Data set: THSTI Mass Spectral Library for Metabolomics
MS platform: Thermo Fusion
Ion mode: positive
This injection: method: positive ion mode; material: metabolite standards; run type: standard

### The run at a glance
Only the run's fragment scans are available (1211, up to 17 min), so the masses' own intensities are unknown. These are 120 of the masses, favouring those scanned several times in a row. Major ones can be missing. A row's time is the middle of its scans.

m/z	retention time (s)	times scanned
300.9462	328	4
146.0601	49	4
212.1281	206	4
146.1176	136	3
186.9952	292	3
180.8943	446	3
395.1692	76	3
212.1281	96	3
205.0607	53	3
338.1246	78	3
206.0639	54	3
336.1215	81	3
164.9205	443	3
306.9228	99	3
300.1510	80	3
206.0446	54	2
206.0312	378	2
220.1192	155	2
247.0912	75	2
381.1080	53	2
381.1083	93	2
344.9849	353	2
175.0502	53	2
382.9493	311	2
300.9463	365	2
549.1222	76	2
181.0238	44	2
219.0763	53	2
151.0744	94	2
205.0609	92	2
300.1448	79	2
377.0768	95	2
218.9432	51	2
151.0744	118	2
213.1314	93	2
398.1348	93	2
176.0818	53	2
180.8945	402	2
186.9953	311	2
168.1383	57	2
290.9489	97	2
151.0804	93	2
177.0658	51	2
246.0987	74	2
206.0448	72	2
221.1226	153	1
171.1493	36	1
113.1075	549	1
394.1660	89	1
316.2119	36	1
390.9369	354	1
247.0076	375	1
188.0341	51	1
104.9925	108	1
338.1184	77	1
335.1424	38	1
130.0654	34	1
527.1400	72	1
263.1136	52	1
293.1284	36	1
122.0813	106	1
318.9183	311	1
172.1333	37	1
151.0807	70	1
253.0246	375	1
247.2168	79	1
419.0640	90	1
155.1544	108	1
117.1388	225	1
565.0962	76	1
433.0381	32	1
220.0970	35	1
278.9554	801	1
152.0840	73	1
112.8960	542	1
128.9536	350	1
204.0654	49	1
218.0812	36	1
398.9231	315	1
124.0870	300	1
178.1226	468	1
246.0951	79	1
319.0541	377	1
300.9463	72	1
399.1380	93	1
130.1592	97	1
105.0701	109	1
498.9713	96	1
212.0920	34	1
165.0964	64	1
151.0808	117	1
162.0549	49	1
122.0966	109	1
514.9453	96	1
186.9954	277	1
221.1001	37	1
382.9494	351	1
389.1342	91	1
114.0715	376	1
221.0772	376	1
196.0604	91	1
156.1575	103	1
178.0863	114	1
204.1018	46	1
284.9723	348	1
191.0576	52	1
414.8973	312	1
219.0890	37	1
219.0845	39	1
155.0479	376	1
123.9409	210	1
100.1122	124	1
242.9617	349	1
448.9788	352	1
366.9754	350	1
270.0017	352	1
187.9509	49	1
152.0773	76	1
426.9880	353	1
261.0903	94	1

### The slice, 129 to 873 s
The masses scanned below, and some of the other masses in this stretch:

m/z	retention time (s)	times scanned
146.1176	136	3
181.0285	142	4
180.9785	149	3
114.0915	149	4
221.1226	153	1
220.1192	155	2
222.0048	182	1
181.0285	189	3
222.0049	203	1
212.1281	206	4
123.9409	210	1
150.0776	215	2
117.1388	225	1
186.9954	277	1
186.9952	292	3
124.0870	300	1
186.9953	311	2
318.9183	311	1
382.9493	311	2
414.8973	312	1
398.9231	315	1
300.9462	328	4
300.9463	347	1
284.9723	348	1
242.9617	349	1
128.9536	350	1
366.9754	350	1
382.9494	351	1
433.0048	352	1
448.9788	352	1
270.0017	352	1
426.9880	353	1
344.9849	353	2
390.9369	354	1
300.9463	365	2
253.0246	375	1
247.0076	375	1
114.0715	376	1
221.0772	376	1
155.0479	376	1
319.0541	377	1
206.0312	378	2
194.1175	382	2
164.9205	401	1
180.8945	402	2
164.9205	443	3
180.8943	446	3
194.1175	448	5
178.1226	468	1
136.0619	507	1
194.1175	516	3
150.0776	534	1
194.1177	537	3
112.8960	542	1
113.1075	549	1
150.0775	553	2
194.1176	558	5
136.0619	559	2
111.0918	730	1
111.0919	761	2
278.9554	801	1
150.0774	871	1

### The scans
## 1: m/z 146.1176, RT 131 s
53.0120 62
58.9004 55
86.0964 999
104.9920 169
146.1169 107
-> The ion is C7H16NO2+. Confidence 0.99. Class: Carboxylic acids and derivatives.
Peak assignments:
  86.0964 C5H12N+
  146.1169 C7H16NO2+ (precursor)

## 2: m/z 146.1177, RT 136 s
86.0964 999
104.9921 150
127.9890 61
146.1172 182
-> The ion is C7H16NO2+. Confidence 1.00.
Peak assignments:
  86.0964 C5H12N+
  146.1172 C7H16NO2+ (precursor)

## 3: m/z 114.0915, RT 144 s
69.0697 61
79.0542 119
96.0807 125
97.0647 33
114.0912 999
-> Likely Caprolactam, OC1=NCCCCC1 (C6H11NO, [M+H]+). Confidence 0.71.
Peak assignments:
  69.0697 C5H9+
  79.0542 C6H7+
  96.0807 C6H10N+
  97.0647 C6H9O+
  114.0912 C6H12NO+ (precursor)
Candidates for C6H11NO [M+H]+, with the chance of each:
  Caprolactam, OC1=NCCCCC1 (71%)
  something else (29%)

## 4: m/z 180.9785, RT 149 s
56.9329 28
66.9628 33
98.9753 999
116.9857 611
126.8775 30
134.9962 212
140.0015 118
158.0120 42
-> Reads as inorganic or metal-containing ion. Confidence 0.80.

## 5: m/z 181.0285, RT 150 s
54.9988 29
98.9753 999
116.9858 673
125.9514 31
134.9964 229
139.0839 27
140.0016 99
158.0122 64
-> Likely calcium adduct ion: CaC6H9N2O2+. Confidence 0.89.

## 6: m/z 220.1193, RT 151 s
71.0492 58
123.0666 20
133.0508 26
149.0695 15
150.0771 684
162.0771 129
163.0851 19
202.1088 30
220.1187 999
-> The ion is C10H14N5O+. Confidence 1.00.
Peak assignments:
  71.0492 C4H7O+
  150.0771 C6H8N5+
  162.0771 C7H8N5+
  202.1088 C10H12N5+
  220.1187 C10H14N5O+ (precursor)

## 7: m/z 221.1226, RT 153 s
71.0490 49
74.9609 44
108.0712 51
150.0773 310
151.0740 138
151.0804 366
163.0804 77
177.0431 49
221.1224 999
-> The ion is C10H14N5O+. The selected precursor is its M+1 isotope peak.

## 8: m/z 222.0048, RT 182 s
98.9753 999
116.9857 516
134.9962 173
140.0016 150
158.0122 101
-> Likely calcium adduct ion: CaC6H9NO4Na+. Confidence 0.94.

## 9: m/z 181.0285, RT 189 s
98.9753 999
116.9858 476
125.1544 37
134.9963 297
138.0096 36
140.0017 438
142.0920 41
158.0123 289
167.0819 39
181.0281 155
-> Likely calcium adduct ion: CaC6H9N2O2+. Confidence 0.89.

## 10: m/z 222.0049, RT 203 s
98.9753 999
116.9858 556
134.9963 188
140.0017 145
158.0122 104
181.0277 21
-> Likely calcium adduct ion: CaC6H9NO4Na+. Confidence 0.94.

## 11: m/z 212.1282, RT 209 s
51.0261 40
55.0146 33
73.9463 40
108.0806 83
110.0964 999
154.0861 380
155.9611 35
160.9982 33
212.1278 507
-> The ion is C11H18NO3+. Confidence 0.99.
Peak assignments:
  108.0806 C7H10N+
  110.0964 C7H12N+
  154.0861 C8H12NO2+
  212.1278 C11H18NO3+ (precursor)

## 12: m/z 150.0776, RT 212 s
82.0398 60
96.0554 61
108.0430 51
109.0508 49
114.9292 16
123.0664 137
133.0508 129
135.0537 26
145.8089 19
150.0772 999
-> The ion is C6H8N5+. Confidence 1.00. Class: Imidazopyrimidines.
Peak assignments:
  82.0398 C3H4N3+
  96.0554 C4H6N3+
  108.0430 C4H4N4+•
  109.0508 C4H5N4+
  123.0664 C5H7N4+
  133.0508 C6H5N4+
  150.0772 C6H8N5+ (precursor)

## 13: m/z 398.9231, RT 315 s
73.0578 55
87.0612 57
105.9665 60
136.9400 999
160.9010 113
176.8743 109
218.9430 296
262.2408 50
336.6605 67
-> Reads as inorganic or metal-containing ion. Confidence 0.80.

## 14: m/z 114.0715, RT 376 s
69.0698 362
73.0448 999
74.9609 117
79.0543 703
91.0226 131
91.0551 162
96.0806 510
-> No annotation.

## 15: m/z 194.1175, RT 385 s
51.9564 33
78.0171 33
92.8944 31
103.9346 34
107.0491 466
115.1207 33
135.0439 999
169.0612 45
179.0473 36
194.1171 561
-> The ion is C11H16NO2+. Confidence 0.99.
Peak assignments:
  107.0491 C7H7O+
  135.0439 C8H7O2+
  194.1171 C11H16NO2+ (precursor)

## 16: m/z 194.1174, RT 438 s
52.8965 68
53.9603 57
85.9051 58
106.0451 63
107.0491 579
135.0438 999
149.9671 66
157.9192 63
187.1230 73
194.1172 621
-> The ion is C11H16NO2+. Confidence 0.97.
Peak assignments:
  107.0491 C7H7O+
  135.0438 C8H7O2+
  194.1172 C11H16NO2+ (precursor)

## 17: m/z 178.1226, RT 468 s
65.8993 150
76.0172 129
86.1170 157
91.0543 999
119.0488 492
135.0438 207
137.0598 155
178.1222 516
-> Likely formula C11H15NO ([M+H]+, ion C11H16NO+). Confidence 0.96.
Peak assignments:
  91.0543 C7H7+
  119.0488 C8H7O+
  178.1222 C11H16NO+ (precursor)

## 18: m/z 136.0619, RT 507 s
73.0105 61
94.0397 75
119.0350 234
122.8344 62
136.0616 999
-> The ion is C5H6N5+. Confidence 1.00.
Peak assignments:
  94.0397 C4H4N3+
  119.0350 C5H3N4+
  136.0616 C5H6N5+ (precursor)

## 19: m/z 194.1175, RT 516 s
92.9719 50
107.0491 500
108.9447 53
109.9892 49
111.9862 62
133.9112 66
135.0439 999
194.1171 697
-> The ion is C11H16NO2+. Confidence 0.99.
Peak assignments:
  107.0491 C7H7O+
  135.0439 C8H7O2+
  194.1171 C11H16NO2+ (precursor)

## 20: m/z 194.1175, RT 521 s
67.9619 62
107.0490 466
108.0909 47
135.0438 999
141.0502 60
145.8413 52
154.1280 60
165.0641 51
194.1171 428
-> The ion is C11H16NO2+. Confidence 0.98.
Peak assignments:
  107.0490 C7H7O+
  135.0438 C8H7O2+
  194.1171 C11H16NO2+ (precursor)

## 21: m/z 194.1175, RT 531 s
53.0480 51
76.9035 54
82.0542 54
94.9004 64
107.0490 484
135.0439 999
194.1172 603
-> The ion is C11H16NO2+. Confidence 0.99.
Peak assignments:
  107.0490 C7H7O+
  135.0439 C8H7O2+
  194.1172 C11H16NO2+ (precursor)

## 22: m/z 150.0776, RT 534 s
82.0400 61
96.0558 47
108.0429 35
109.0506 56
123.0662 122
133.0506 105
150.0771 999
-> The ion is C6H8N5+. Confidence 1.00.
Peak assignments:
  82.0400 C3H4N3+
  96.0558 C4H6N3+
  108.0429 C4H4N4+•
  109.0506 C4H5N4+
  123.0662 C5H7N4+
  133.0506 C6H5N4+
  150.0771 C6H8N5+ (precursor)

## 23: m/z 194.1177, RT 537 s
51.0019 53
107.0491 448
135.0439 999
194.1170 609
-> The ion is C11H16NO2+. Confidence 0.99.
Peak assignments:
  107.0491 C7H7O+
  135.0439 C8H7O2+
  194.1170 C11H16NO2+ (precursor)

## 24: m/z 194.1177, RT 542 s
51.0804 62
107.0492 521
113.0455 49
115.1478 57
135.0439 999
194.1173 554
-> The ion is C11H16NO2+. Confidence 1.00.
Peak assignments:
  107.0492 C7H7O+
  135.0439 C8H7O2+
  194.1173 C11H16NO2+ (precursor)

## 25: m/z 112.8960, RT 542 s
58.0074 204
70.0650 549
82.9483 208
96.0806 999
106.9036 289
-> Unknown.

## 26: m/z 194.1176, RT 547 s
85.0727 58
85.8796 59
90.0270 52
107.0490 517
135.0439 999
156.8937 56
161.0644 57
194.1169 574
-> The ion is C11H16NO2+. Confidence 0.99.
Peak assignments:
  107.0490 C7H7O+
  135.0439 C8H7O2+
  194.1169 C11H16NO2+ (precursor)

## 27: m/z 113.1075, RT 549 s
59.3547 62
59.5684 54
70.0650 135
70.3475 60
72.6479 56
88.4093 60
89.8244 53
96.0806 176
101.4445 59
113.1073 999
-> The ion is C6H13N2+.

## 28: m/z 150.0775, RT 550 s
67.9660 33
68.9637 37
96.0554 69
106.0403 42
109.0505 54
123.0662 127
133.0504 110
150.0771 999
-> The ion is C6H8N5+. Confidence 1.00.
Peak assignments:
  96.0554 C4H6N3+
  106.0403 C5H4N3+
  109.0505 C4H5N4+
  123.0662 C5H7N4+
  133.0504 C6H5N4+
  150.0771 C6H8N5+ (precursor)

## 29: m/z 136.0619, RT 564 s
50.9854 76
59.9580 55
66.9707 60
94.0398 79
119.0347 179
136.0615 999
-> The ion is C5H6N5+. Confidence 1.00.
Peak assignments:
  94.0398 C4H4N3+
  119.0347 C5H3N4+
  136.0615 C5H6N5+ (precursor)

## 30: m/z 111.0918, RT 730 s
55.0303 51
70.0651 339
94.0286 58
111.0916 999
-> The ion is C6H11N2+. Confidence 0.99.
Peak assignments:
  70.0651 C4H8N+
  111.0916 C6H11N2+ (precursor)

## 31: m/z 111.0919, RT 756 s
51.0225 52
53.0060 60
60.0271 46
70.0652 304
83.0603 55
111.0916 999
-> The ion is C6H11N2+. Confidence 0.99.
Peak assignments:
  51.0225 C4H3+
  70.0652 C4H8N+
  83.0603 C4H7N2+
  111.0916 C6H11N2+ (precursor)

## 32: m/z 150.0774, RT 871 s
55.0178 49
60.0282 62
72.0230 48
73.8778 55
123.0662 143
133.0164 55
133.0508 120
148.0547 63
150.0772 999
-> Likely formula C6H7N5 ([M+H]+, ion C6H8N5+).

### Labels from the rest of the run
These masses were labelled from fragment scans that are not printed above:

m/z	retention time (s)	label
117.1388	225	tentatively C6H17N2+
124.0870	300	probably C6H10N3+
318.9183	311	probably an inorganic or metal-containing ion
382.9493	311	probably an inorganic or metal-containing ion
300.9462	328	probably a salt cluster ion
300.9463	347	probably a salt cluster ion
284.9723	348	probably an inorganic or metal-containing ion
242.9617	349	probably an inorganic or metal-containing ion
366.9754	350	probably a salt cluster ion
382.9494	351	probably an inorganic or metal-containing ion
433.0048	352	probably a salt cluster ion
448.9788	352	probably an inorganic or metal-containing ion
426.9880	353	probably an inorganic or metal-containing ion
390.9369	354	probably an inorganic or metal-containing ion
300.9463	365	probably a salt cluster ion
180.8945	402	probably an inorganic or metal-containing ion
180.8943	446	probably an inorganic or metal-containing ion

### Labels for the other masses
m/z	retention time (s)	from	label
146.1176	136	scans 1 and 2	C7H16NO2+
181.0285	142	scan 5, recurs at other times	probably a calcium adduct ion (perhaps background, or a peak's tail)
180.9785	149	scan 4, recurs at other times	probably an inorganic or metal-containing ion (perhaps background, or a peak's tail)
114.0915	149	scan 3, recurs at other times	likely Caprolactam, C6H11NO [M+H]+, usually a lab contaminant (perhaps background, or a peak's tail)
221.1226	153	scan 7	perhaps an isotope peak of C10H14N5O+
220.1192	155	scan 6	C10H14N5O+
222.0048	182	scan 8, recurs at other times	probably a calcium adduct ion (perhaps background, or a peak's tail)
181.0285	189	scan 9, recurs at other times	probably a calcium adduct ion (perhaps background, or a peak's tail)
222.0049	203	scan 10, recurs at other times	probably a calcium adduct ion (perhaps background, or a peak's tail)
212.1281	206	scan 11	C11H18NO3+
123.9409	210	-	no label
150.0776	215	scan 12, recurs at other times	C6H8N5+ (perhaps background, or a peak's tail)
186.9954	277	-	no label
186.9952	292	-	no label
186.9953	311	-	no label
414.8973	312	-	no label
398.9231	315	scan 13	probably an inorganic or metal-containing ion
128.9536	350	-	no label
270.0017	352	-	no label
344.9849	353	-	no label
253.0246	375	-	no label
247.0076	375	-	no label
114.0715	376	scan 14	no label
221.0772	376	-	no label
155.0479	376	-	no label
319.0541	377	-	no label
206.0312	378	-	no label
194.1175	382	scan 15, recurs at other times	C11H16NO2+ (perhaps background, or a peak's tail)
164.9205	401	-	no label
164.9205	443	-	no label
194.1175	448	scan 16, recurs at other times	C11H16NO2+ (perhaps background, or a peak's tail)
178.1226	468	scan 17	probably C11H15NO [M+H]+
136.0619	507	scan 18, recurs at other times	C5H6N5+ (perhaps background, or a peak's tail)
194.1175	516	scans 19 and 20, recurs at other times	C11H16NO2+ (perhaps background, or a peak's tail)
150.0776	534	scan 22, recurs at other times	C6H8N5+ (perhaps background, or a peak's tail)
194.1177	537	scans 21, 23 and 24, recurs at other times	C11H16NO2+ (perhaps background, or a peak's tail)
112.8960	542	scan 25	no label
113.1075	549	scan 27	probably C6H13N2+
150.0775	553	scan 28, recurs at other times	C6H8N5+ (perhaps background, or a peak's tail)
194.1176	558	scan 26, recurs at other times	C11H16NO2+ (perhaps background, or a peak's tail)
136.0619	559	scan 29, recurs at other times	C5H6N5+ (perhaps background, or a peak's tail)
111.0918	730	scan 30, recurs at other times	C6H11N2+ (perhaps background, or a peak's tail)
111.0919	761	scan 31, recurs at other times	C6H11N2+ (perhaps background, or a peak's tail)
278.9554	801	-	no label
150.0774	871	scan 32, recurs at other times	probably C6H7N5 [M+H]+ (perhaps background, or a peak's tail)